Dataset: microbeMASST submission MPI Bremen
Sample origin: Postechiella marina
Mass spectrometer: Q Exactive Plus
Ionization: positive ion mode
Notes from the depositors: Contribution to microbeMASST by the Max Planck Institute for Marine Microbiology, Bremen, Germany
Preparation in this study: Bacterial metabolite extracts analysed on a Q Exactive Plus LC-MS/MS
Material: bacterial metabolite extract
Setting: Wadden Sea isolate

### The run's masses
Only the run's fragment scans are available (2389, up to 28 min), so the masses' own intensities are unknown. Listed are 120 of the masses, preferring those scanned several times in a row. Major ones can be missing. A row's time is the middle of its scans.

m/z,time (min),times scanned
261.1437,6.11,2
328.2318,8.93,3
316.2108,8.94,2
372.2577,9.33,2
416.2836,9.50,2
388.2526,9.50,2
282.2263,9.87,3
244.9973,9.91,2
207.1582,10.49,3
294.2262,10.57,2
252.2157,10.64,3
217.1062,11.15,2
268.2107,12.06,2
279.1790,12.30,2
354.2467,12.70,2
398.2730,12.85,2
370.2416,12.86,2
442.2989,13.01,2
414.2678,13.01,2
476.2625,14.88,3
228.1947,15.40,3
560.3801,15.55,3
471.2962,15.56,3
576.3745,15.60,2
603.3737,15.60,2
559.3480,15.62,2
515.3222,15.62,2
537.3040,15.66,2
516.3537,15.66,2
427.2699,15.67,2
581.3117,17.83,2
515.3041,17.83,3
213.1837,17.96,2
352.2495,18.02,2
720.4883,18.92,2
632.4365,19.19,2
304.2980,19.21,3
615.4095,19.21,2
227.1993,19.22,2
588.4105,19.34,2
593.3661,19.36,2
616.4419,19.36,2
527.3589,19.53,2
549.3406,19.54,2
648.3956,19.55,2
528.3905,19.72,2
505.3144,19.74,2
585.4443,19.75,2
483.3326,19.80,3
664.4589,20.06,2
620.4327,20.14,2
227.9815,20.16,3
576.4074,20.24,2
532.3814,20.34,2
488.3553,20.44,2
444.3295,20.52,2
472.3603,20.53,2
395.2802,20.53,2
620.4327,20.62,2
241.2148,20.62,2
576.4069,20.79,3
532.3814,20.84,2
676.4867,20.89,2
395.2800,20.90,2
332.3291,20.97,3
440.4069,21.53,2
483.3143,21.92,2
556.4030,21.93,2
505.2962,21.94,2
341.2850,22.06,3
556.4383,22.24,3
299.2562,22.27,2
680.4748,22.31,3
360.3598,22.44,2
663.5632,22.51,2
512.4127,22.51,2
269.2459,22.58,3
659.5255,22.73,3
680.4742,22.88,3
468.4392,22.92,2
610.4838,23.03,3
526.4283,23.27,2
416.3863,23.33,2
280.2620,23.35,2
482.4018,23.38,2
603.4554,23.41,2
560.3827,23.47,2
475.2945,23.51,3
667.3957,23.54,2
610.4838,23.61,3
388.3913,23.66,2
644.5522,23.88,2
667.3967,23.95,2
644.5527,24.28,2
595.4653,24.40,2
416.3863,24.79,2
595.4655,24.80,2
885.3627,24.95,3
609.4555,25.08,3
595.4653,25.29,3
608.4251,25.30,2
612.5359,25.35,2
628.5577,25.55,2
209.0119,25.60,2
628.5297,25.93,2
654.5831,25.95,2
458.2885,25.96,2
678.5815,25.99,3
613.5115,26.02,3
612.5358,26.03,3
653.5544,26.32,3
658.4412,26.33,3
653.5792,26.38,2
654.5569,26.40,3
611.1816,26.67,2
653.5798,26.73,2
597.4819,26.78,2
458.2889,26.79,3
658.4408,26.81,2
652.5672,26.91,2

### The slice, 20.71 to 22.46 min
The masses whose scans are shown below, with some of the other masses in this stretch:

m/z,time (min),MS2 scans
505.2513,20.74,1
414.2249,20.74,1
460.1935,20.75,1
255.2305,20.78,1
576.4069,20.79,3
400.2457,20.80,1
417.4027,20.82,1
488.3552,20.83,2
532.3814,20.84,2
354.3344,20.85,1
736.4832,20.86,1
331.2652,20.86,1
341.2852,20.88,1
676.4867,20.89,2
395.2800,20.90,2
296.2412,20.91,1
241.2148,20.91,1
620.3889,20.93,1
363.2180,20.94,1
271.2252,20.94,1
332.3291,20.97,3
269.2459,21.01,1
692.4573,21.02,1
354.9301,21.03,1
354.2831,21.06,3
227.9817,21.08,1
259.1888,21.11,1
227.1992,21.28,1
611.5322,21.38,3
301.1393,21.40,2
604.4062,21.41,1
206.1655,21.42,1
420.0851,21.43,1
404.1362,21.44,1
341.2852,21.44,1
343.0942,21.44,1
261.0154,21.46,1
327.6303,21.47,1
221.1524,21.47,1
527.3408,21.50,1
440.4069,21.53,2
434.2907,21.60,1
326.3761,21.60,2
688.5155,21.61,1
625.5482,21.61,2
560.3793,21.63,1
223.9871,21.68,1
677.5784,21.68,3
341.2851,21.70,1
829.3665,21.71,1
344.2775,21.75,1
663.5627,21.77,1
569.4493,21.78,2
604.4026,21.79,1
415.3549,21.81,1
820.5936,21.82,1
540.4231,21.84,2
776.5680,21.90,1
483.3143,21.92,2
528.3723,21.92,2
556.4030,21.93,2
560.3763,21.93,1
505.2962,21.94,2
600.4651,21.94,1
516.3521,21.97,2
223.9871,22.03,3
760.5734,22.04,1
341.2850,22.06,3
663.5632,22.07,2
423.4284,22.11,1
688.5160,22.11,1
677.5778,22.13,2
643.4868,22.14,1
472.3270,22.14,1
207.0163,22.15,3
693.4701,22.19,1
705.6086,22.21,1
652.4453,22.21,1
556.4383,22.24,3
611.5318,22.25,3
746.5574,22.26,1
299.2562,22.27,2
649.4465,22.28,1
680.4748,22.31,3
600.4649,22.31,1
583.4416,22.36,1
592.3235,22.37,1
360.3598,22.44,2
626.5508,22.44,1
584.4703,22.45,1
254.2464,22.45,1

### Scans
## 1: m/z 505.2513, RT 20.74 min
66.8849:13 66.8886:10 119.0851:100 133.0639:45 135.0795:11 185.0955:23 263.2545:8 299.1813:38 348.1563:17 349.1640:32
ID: Small ions: 119.0851 C9H11+.

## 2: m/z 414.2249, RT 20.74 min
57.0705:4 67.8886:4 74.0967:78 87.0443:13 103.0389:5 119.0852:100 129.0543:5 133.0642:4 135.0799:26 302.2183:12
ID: Ranked ion formulas (unconfirmed): C24H32NO5+ 0.82; C17H37NO8P+ 0.08. Under C24H32NO5+: fragments: 135.0799 C9H11O+, 133.0642 C9H9O+, 129.0543 C6H9O3+, 119.0852 C9H11+, 103.0389 C4H7O3+, 87.0443 C4H7O2+, 74.0967 C4H12N+, 57.0705 C4H9+.

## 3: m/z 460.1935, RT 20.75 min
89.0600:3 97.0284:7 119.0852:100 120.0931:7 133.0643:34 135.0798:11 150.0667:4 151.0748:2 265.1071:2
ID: Small ions: 119.0852 C9H11+, 97.0284 C5H5O2+.

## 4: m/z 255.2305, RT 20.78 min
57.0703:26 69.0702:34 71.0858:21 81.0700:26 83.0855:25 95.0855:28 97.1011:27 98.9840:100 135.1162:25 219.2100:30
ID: Ion formula C16H31O2+; adduct and structure open. Estimated probability 1.00.
Peaks:
- 57.0703 C4H9+
- 69.0702 C5H9+
- 71.0858 C5H11+
- 81.0700 C6H9+
- 83.0855 C6H11+
- 95.0855 C7H11+
- 97.1011 C7H13+
- 135.1162 C10H15+
- 219.2100 C16H27+ (2 H2O lost)

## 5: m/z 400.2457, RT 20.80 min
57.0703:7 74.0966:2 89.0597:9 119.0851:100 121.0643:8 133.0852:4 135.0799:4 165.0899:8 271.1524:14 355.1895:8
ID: Ion formula probably C24H34NO4+. Estimated probability 0.53.
Peaks:
- 57.0703 C4H9+
- 119.0851 C9H11+
- 121.0643 C8H9O+
- 135.0799 C9H11O+
- 165.0899 C10H13O2+
- 355.1895 C22H27O4+ (C2H7N lost)

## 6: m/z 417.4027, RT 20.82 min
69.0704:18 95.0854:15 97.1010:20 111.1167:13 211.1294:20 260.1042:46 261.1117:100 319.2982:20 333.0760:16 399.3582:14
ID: Small ions: 111.1167 C8H15+, 97.1010 C7H13+, 95.0854 C7H11+, 69.0704 C5H9+.

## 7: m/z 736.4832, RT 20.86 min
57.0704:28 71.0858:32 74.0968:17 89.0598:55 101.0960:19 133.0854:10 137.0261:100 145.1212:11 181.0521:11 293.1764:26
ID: Tentatively the lipid PE 34:3 (C39H72NO8P, [M+Na]+). Another ion of the same compound would help confirm this. Estimated probability 0.66.
Peaks:
- 57.0704 C4H9+
- 71.0858 C5H11+
- 74.0968 C4H12N+
- 101.0960 C6H13O+
- 145.1212 C8H17O2+
- 181.0521 C12H7NO+•
- 293.1764 C20H23NO+•

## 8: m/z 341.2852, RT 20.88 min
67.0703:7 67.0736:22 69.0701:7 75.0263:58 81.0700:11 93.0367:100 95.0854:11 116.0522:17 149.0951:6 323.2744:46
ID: Ranked ion formulas (unconfirmed): C21H41OS+ 0.13. Losses from the precursor: H2O to 323.2744. Small ions: 95.0854 C7H11+, 81.0700 C6H9+, 69.0701 C5H9+.

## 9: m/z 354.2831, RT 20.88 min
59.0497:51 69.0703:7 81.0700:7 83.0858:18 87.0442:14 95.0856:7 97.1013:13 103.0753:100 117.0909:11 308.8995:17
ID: Ion C17H40NO6+, likely [M+NH4]+ of C17H36O6; structure open. Estimated probability 0.83.
Peaks:
- 59.0497 C3H7O+
- 69.0703 C5H9+
- 81.0700 C6H9+
- 83.0858 C6H11+
- 87.0442 C4H7O2+
- 95.0856 C7H11+
- 97.1013 C7H13+
- 103.0753 C5H11O2+
- 117.0909 C6H13O2+
Candidates for C17H36O6 [M+NH4]+, with the chance of each:
- CCCCOCCOCCOCOCCOCCOCCCC 0.34
- CC(C)COCCOCCOCOCCOCCOCC(C)C 0.05
- none of these 0.61

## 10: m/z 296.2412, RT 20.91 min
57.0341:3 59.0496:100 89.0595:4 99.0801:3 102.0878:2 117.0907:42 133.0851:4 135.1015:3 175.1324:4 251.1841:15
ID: Ion C14H34NO5+, likely [M+NH4]+ of C14H30O5; structure open. Estimated probability 0.71.
Peaks:
- 59.0496 C3H7O+
- 117.0907 C6H13O2+
- 251.1841 C12H27O5+ (C2H7N lost)
Candidates for C14H30O5 [M+NH4]+, with the chance of each:
- CCOCC(C)OCC(C)OCC(C)OCC(C)O 0.27
- 2-[2-[2-(2-ethoxypropoxy)propoxy]propoxy]propan-1-ol, CCOC(C)COC(C)COC(C)COC(C)CO 0.08
- CCOCCCOCCCOCCCOCCCO (in silico) 0.03
- none of these 0.62

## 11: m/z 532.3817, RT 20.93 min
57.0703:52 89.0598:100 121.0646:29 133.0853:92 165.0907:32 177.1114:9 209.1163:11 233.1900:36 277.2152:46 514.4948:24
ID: [M+NH4]+ of C28H50O8, probably CC(C)(C)CC(C)(C)c1ccc(OCCOCCOCCOCCOCCOCCOCCO)cc1. Estimated probability 0.77. Likely class: Benzene and substituted derivatives.
Peaks:
- 57.0703 C4H9+ from *C(C)(C)C
- 121.0646 C8H9O+
- 165.0907 C10H13O2+
- 209.1163 C12H17O3+
- 233.1900 C16H25O+ from *CCOc1ccc(C(C)(C)CC(C)(C)C)cc1
- 277.2152 C18H29O2+ from *CCOCCOc1ccc(C(C)(C)CC(C)(C)C)cc1
Candidates for C28H50O8 [M+NH4]+, with the chance of each:
- CC(C)(C)CC(C)(C)c1ccc(OCCOCCOCCOCCOCCOCCOCCO)cc1 0.77
- none of these 0.23

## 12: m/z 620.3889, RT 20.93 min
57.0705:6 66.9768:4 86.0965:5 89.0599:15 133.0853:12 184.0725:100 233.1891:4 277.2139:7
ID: Ion formula probably C31H59NO9P+. Estimated probability 0.89.
Peaks:
- 57.0705 C4H9+
- 86.0965 C5H12N+
- 184.0725 C5H15NO4P+
- 233.1891 C16H25O+
- 277.2139 C18H29O2+

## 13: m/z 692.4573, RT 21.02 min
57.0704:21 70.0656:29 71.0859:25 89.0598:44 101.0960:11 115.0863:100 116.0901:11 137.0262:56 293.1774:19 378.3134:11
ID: Ion formula probably C35H66NO12+. The call may need more than this one scan. Estimated probability 0.51.
Peaks:
- 57.0704 C4H9+
- 71.0859 C5H11+
- 89.0598 C4H9O2+
- 101.0960 C6H13O+
- 293.1774 C20H23NO+•
- 378.3134 C27H40N+

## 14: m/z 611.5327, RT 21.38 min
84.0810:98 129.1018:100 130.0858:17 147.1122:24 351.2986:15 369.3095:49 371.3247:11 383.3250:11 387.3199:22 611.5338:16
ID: [M+H]+ of C36H70N2O5; a weak lead is 5-amino-2-(9-undecanoyloxyicosanoylamino)pentanoic acid, CCCCCCCCCCCC(CCCCCCCC(=O)NC(CCCN)C(=O)O)OC(=O)CCCCCCCCCC or something close to it. Estimated probability 0.53.
Peaks:
- 84.0810 C5H10N+
- 129.1018 C6H13N2O+
- 130.0858 C6H12NO2+
- 147.1122 C6H15N2O2+
- 351.2986 C21H39N2O2+
- 369.3095 C21H41N2O3+
- 371.3247 C21H43N2O3+
- 383.3250 C22H43N2O3+
- 387.3199 C21H43N2O4+
- 611.5338 C36H71N2O5+ (precursor)

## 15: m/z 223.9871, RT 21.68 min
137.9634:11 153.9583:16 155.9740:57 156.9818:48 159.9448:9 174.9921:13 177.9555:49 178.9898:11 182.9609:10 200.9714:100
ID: Reads as inorganic or metal-containing ion. Estimated probability 0.80.

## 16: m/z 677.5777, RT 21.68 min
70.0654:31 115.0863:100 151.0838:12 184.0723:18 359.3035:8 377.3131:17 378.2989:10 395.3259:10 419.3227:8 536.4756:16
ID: [M+H]+ of C41H76N2O5; a weak lead is CCCC=CCC=CCCCCCCCC(=O)OC(CCCCCCCCCCC)CCCCCCCC(=O)NC(CCCN)C(=O)O or something close to it. Estimated probability 0.53.
Peaks:
- 70.0654 C4H8N+
- 115.0863 C5H11N2O+
- 359.3035 C23H39N2O+
- 378.2989 C23H40NO3+
- 395.3259 C23H43N2O3+

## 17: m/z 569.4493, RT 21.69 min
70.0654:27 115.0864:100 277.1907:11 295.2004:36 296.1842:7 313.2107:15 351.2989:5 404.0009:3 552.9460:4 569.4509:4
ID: Ion C32H61N2O6+, likely [M+H]+ of C32H60N2O6; structure open. Estimated probability 0.73.
Peaks:
- 70.0654 C4H8N+
- 115.0864 C5H11N2O+
- 277.1907 C16H25N2O2+
- 295.2004 C16H27N2O3+
- 296.1842 C16H26NO4+
- 313.2107 C16H29N2O4+
- 351.2989 C21H39N2O2+
- 569.4509 C32H61N2O6+ (precursor)

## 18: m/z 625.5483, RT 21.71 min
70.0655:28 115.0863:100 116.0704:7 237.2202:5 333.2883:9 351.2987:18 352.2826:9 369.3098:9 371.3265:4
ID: [M+H]+ of C37H72N2O5; a weak lead is CCCCCCCCCCCCCCCC(=O)OC(CCCCCCCCCCCCC)CC(=O)NC(CCCN)C(=O)O or something close to it. Estimated probability 0.52.
Peaks:
- 70.0655 C4H8N+
- 115.0863 C5H11N2O+
- 116.0704 C5H10NO2+
- 237.2202 C16H29O+
- 333.2883 C21H37N2O+
- 351.2987 C21H39N2O2+
- 352.2826 C21H38NO3+
- 369.3098 C21H41N2O3+
Candidates for C37H72N2O5 [M+H]+, with the chance of each:
- CCCCCCCCCCCCCCCC(=O)OC(CCCCCCCCCCCCC)CC(=O)NC(CCCN)C(=O)O 0.42
- CCCCCCCCCCCCCCCC(=O)OC(CCCCCCCC)CCCCCCC(=O)NC(CCCN)C(=O)O 0.04
- none of these 0.54

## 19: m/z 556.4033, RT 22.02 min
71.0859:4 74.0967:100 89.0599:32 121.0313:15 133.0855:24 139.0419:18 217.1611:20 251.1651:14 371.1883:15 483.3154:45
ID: Small ions: 89.0599 C4H9O2+, 74.0967 C4H12N+. Often a marker: 89.0599 (polyethylene glycol unit); isomers are possible.

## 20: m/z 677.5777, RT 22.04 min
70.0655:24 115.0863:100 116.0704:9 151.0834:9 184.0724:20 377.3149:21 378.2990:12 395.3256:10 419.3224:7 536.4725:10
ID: [M+H]+ of C41H76N2O5; a weak lead is CCCC=CCC=CCCCCCCCC(=O)OC(CCCCCCCCCCC)CCCCCCCC(=O)NC(CCCN)C(=O)O or something close to it. Estimated probability 0.53.
Peaks:
- 70.0655 C4H8N+
- 115.0863 C5H11N2O+
- 116.0704 C5H10NO2+
- 377.3149 C23H41N2O2+
- 378.2990 C23H40NO3+
- 395.3256 C23H43N2O3+

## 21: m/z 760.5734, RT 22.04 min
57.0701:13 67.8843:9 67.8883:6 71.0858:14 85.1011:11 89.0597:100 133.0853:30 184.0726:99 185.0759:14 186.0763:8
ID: Small ions: 89.0597 C4H9O2+, 85.1011 C6H13+, 71.0858 C5H11+, 57.0701 C4H9+. Often a marker: 89.0597 (polyethylene glycol unit); isomers are possible.

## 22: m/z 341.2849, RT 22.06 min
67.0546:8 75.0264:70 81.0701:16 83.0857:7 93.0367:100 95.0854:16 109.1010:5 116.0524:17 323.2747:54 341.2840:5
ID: Ranked ion formulas (unconfirmed): C21H41OS+ 0.22. Losses from the precursor: H2O to 323.2747. Small ions: 95.0854 C7H11+, 83.0857 C6H11+, 81.0701 C6H9+, 67.0546 C5H7+.

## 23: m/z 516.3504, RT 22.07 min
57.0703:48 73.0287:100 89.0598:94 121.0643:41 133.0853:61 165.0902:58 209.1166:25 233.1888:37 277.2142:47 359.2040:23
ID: Ion C27H50NO8+, likely [M+NH4]+ of C27H46O8; structure open. Estimated probability 0.84.
Peaks:
- 57.0703 C4H9+
- 73.0287 C3H5O2+
- 121.0643 C8H9O+
- 165.0902 C10H13O2+
- 209.1166 C12H17O3+
- 233.1888 C16H25O+
- 277.2142 C18H29O2+
- 359.2040 C18H31O7+
Candidates for C27H46O8 [M+NH4]+, with the chance of each:
- CC(C)(C)CC(C)(C)c1ccc(OCCOCCOCCOCCOCCOCCOC=O)cc1 (in silico) 0.16
- none of these 0.84

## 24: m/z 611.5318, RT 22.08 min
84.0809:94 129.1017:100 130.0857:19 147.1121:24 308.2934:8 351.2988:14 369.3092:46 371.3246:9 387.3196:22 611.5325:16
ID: [M+H]+ of C36H70N2O5; a weak lead is 5-amino-2-(9-undecanoyloxyicosanoylamino)pentanoic acid, CCCCCCCCCCCC(CCCCCCCC(=O)NC(CCCN)C(=O)O)OC(=O)CCCCCCCCCC or something close to it. Estimated probability 0.53.
Peaks:
- 84.0809 C5H10N+
- 129.1017 C6H13N2O+
- 130.0857 C6H12NO2+
- 147.1121 C6H15N2O2+
- 308.2934 C20H38NO+
- 351.2988 C21H39N2O2+
- 369.3092 C21H41N2O3+
- 371.3246 C21H43N2O3+
- 387.3196 C21H43N2O4+
- 611.5325 C36H71N2O5+ (precursor)

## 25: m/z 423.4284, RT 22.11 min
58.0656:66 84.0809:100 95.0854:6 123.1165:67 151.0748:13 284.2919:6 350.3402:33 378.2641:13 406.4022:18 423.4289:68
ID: [M+H]+ of C27H54N2O; probably N-(2,2,6,6-tetramethylpiperidin-4-yl)octadecanamide, CCCCCCCCCCCCCCCCCC(=O)NC1CC(C)(C)NC(C)(C)C1 or a near isomer. Estimated probability 0.76.
Peaks:
- 58.0656 C3H8N+
- 84.0809 C5H10N+
- 95.0854 C7H11+
- 123.1165 C9H15+
- 350.3402 C23H44NO+ (C4H11N lost)
- 406.4022 C27H52NO+ (NH3 lost)
- 423.4289 C27H55N2O+ (precursor)

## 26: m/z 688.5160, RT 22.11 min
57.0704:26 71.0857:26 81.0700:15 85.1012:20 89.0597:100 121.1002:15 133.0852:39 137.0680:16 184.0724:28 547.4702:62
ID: Ion formula probably C34H74NO12+. Estimated probability 0.58.
Peaks:
- 57.0704 C4H9+
- 71.0857 C5H11+
- 81.0700 C6H9+
- 85.1012 C6H13+
- 89.0597 C4H9O2+
- 121.1002 C9H13+
- 133.0852 C6H13O3+
Candidates for C34H70O12 [M+NH4]+, with the chance of each:
- CCCCCCCCCCCCOCCOCCOCCOCCOCCOCCOCCOCCOCCOCCOCCO 0.18
- none of these 0.82

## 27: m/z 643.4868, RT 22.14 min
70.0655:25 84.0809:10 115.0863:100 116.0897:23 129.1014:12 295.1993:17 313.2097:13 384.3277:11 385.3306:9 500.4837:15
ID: Ranked ion formulas (unconfirmed): C35H67N2O8+ 0.14. Small ions: 115.0863 C5H11N2O+, 84.0809 C5H10N+, 70.0655 C4H8N+. Often a marker: 70.0655 (proline immonium); isomers are possible.

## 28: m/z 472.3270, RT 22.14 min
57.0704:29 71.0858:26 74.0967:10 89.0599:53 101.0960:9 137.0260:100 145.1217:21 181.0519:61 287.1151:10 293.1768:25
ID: Ion formula probably C22H50NO7S+. Estimated probability 0.69.
Peaks:
- 57.0704 C4H9+
- 71.0858 C5H11+
- 89.0599 C4H9O2+
- 101.0960 C6H13O+
- 137.0260 C4H9O3S+
- 145.1217 C8H17O2+
- 181.0519 C6H13O4S+
- 287.1151 C10H23O7S+

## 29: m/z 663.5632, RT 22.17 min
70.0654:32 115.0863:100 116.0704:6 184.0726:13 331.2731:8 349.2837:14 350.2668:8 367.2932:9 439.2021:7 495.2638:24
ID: [M+H]+ of C40H74N2O5; a weak lead is CCCCCCC=CC(CCCCCCC(=O)NC(CCCN)C(=O)O)OC(=O)CCCCCCCC=CCCCCCCCCC or something close to it. Estimated probability 0.52.
Peaks:
- 70.0654 C4H8N+
- 115.0863 C5H11N2O+
- 116.0704 C5H10NO2+
- 331.2731 C21H35N2O+
- 349.2837 C21H37N2O2+
- 350.2668 C21H36NO3+
- 367.2932 C21H39N2O3+
Candidates for C40H74N2O5 [M+H]+, with the chance of each:
- CCCCCCC=CC(CCCCCCC(=O)NC(CCCN)C(=O)O)OC(=O)CCCCCCCC=CCCCCCCCCC 0.41
- CCCC=CCC=CCCCCCCCC(=O)OC(CCCCCCCCCC)CCCCCCCC(=O)NC(CCCN)C(=O)O 0.03
- CCCCCCC=CCC=CCCCCCCCCCC(=O)OC(CCCCCC)CCCCCCC(=O)NC(CCCN)C(=O)O 0.03
- none of these 0.53

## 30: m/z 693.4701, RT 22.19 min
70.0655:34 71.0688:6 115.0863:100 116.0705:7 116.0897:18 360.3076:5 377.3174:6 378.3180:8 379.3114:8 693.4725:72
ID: Small ions: 116.0705 C5H10NO2+, 115.0863 C5H11N2O+, 70.0655 C4H8N+. Often a marker: 70.0655 (proline immonium); isomers are possible.

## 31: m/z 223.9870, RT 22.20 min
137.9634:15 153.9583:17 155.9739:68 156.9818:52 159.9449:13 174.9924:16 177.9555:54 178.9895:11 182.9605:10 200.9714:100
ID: Reads as inorganic or metal-containing ion. Estimated probability 0.80.

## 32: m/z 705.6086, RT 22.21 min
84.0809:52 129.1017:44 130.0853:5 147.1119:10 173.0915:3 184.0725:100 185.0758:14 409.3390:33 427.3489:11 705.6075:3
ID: Small ions: 147.1119 C6H15N2O2+, 84.0809 C5H10N+. Often a marker: 84.0809 (lysine or pipecolate immonium); isomers are possible.

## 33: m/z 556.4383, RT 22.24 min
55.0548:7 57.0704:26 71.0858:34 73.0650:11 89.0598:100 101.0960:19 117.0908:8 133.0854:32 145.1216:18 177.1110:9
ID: [M+NH4]+ of C28H58O9; probably Octaethylene glycol monododecyl ether, CCCCCCCCCCCCOCCOCCOCCOCCOCCOCCOCCOCCO or a near isomer. Estimated probability 0.72.
Peaks:
- 55.0548 C4H7+
- 57.0704 C4H9+
- 71.0858 C5H11+
- 73.0650 C4H9O+
- 89.0598 C4H9O2+
- 101.0960 C6H13O+
- 117.0908 C6H13O2+
- 133.0854 C6H13O3+
- 145.1216 C8H17O2+
- 177.1110 C8H17O4+

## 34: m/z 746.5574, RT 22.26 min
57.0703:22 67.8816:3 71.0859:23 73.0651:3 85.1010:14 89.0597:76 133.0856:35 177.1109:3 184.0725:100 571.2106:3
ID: Small ions: 89.0597 C4H9O2+, 85.1010 C6H13+, 71.0859 C5H11+, 57.0703 C4H9+. Often a marker: 89.0597 (polyethylene glycol unit); isomers are possible.

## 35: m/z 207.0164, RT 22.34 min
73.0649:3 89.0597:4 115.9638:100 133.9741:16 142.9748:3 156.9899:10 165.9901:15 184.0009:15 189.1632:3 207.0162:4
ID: Reads as inorganic or metal-containing ion. Estimated probability 0.80.

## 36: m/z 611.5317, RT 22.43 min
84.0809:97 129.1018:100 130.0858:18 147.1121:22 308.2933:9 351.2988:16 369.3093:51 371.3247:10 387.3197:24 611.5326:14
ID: [M+H]+ of C36H70N2O5; a weak lead is 5-amino-2-(9-undecanoyloxyicosanoylamino)pentanoic acid, CCCCCCCCCCCC(CCCCCCCC(=O)NC(CCCN)C(=O)O)OC(=O)CCCCCCCCCC or something close to it. Estimated probability 0.53. Likely class: Carboxylic acids and derivatives.
Peaks:
- 84.0809 C5H10N+
- 129.1018 C6H13N2O+
- 130.0858 C6H12NO2+
- 147.1121 C6H15N2O2+
- 308.2933 C20H38NO+
- 351.2988 C21H39N2O2+
- 369.3093 C21H41N2O3+
- 371.3247 C21H43N2O3+
- 387.3197 C21H43N2O4+
- 611.5326 C36H71N2O5+ (precursor)

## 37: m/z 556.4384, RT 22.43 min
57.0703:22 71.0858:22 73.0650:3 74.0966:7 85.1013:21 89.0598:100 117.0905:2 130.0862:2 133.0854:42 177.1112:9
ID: [M+NH4]+ of C28H58O9; probably Octaethylene glycol monododecyl ether, CCCCCCCCCCCCOCCOCCOCCOCCOCCOCCOCCOCCO or a near isomer. Estimated probability 0.74.
Peaks:
- 57.0703 C4H9+
- 71.0858 C5H11+
- 85.1013 C6H13+
- 89.0598 C4H9O2+
- 133.0854 C6H13O3+
- 177.1112 C8H17O4+

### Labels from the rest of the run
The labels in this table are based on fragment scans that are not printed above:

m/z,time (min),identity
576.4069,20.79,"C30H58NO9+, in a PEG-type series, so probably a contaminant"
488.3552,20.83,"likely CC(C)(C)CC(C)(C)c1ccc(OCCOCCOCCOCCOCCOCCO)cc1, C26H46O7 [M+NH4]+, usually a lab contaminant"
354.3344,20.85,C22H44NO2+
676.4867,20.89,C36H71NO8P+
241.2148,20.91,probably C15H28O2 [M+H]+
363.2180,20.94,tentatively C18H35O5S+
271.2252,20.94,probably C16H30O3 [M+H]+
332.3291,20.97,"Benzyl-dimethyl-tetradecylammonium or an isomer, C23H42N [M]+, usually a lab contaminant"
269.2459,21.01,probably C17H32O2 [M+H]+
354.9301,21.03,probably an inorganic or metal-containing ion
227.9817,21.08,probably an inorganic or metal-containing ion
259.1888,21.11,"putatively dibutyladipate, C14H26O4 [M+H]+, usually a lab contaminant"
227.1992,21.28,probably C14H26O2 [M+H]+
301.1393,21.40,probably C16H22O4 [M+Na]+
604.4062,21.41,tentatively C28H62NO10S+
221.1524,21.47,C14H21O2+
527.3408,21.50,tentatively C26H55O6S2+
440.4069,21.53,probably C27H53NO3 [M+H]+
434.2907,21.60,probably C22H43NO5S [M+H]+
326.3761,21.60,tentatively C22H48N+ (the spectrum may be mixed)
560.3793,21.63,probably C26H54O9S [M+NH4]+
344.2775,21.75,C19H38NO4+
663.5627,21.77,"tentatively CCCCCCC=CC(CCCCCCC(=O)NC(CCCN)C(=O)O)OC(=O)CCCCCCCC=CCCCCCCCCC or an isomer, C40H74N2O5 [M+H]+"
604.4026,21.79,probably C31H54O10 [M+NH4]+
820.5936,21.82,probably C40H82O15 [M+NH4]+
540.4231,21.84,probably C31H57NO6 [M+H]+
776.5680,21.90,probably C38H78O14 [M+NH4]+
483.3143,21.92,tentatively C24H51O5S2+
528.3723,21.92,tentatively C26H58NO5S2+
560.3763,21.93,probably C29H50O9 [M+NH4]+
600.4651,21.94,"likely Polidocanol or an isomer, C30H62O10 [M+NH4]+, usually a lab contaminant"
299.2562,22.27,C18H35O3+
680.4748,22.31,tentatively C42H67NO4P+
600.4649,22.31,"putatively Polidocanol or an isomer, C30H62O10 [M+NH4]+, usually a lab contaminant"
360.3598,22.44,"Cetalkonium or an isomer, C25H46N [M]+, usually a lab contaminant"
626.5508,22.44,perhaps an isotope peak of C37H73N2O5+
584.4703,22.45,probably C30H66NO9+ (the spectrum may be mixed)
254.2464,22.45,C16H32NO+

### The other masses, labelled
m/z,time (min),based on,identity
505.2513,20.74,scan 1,unassigned
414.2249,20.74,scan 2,unassigned
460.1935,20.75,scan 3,unassigned
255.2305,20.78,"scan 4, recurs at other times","C16H31O2+ (perhaps background, or a peak's tail)"
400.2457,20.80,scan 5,tentatively C24H34NO4+
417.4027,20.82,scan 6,unassigned
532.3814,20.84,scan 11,"likely CC(C)(C)CC(C)(C)c1ccc(OCCOCCOCCOCCOCCOCCOCCO)cc1, C28H50O8 [M+NH4]+, usually a lab contaminant"
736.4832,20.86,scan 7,"tentatively PE 34:3, C39H72NO8P [M+Na]+"
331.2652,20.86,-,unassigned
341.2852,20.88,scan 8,unassigned
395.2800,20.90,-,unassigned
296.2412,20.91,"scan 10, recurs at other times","probably C14H30O5 [M+NH4]+ (perhaps background, or a peak's tail)"
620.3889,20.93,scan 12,tentatively C31H59NO9P+
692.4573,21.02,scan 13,tentatively C35H66NO12+
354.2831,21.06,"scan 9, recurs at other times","probably C17H36O6 [M+NH4]+ (perhaps background, or a peak's tail)"
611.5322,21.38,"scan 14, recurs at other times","tentatively 5-amino-2-(9-undecanoyloxyicosanoylamino)pentanoic acid or an isomer, C36H70N2O5 [M+H]+ (perhaps background, or a peak's tail)"
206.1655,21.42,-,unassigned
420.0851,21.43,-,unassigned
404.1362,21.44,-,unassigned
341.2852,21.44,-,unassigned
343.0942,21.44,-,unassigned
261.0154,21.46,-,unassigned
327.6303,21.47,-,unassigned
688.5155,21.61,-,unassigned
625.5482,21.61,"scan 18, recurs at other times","tentatively CCCCCCCCCCCCCCCC(=O)OC(CCCCCCCCCCCCC)CC(=O)NC(CCCN)C(=O)O or an isomer, C37H72N2O5 [M+H]+ (perhaps background, or a peak's tail)"
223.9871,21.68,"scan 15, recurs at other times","probably an inorganic or metal-containing ion (perhaps background, or a peak's tail)"
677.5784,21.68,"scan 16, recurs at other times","tentatively CCCC=CCC=CCCCCCCCC(=O)OC(CCCCCCCCCCC)CCCCCCCC(=O)NC(CCCN)C(=O)O or an isomer, C41H76N2O5 [M+H]+ (perhaps background, or a peak's tail)"
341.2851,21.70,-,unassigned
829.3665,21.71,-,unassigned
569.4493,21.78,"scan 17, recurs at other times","probably C32H60N2O6 [M+H]+ (perhaps background, or a peak's tail)"
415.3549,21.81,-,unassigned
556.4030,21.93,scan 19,unassigned
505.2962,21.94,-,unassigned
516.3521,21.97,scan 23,probably C27H46O8 [M+NH4]+
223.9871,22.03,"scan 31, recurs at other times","probably an inorganic or metal-containing ion (perhaps background, or a peak's tail)"
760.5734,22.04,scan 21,unassigned
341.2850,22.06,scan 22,unassigned
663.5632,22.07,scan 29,"tentatively CCCCCCC=CC(CCCCCCC(=O)NC(CCCN)C(=O)O)OC(=O)CCCCCCCC=CCCCCCCCCC or an isomer, C40H74N2O5 [M+H]+"
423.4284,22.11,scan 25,"likely N-(2,2,6,6-tetramethylpiperidin-4-yl)octadecanamide or an isomer, C27H54N2O [M+H]+, usually a lab contaminant"
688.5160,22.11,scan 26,tentatively C34H74NO12+
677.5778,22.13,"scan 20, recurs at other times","tentatively CCCC=CCC=CCCCCCCCC(=O)OC(CCCCCCCCCCC)CCCCCCCC(=O)NC(CCCN)C(=O)O or an isomer, C41H76N2O5 [M+H]+ (perhaps background, or a peak's tail)"
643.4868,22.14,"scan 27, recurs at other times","unassigned (perhaps background, or a peak's tail)"
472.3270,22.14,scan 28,tentatively C22H50NO7S+
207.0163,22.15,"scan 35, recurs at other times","probably an inorganic or metal-containing ion (perhaps background, or a peak's tail)"
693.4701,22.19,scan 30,unassigned
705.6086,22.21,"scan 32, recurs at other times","unassigned (perhaps background, or a peak's tail)"
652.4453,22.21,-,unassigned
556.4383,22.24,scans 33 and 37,"likely Octaethylene glycol monododecyl ether or an isomer, C28H58O9 [M+NH4]+, usually a lab contaminant"
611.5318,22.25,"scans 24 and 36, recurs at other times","tentatively 5-amino-2-(9-undecanoyloxyicosanoylamino)pentanoic acid or an isomer, C36H70N2O5 [M+H]+ (perhaps background, or a peak's tail)"
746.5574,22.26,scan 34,unassigned
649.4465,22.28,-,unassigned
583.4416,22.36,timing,"probably [M+H]+ of the molecule that gives 600.4649 (putatively Polidocanol or an isomer), usually a lab contaminant"
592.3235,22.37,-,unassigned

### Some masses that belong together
- At 22.31 min, 2 masses probably come from one molecule, putatively Polidocanol or an isomer (C30H62O10), usually a lab contaminant: 600.4649 [M+NH4]+ and 583.4416 [M+H]+.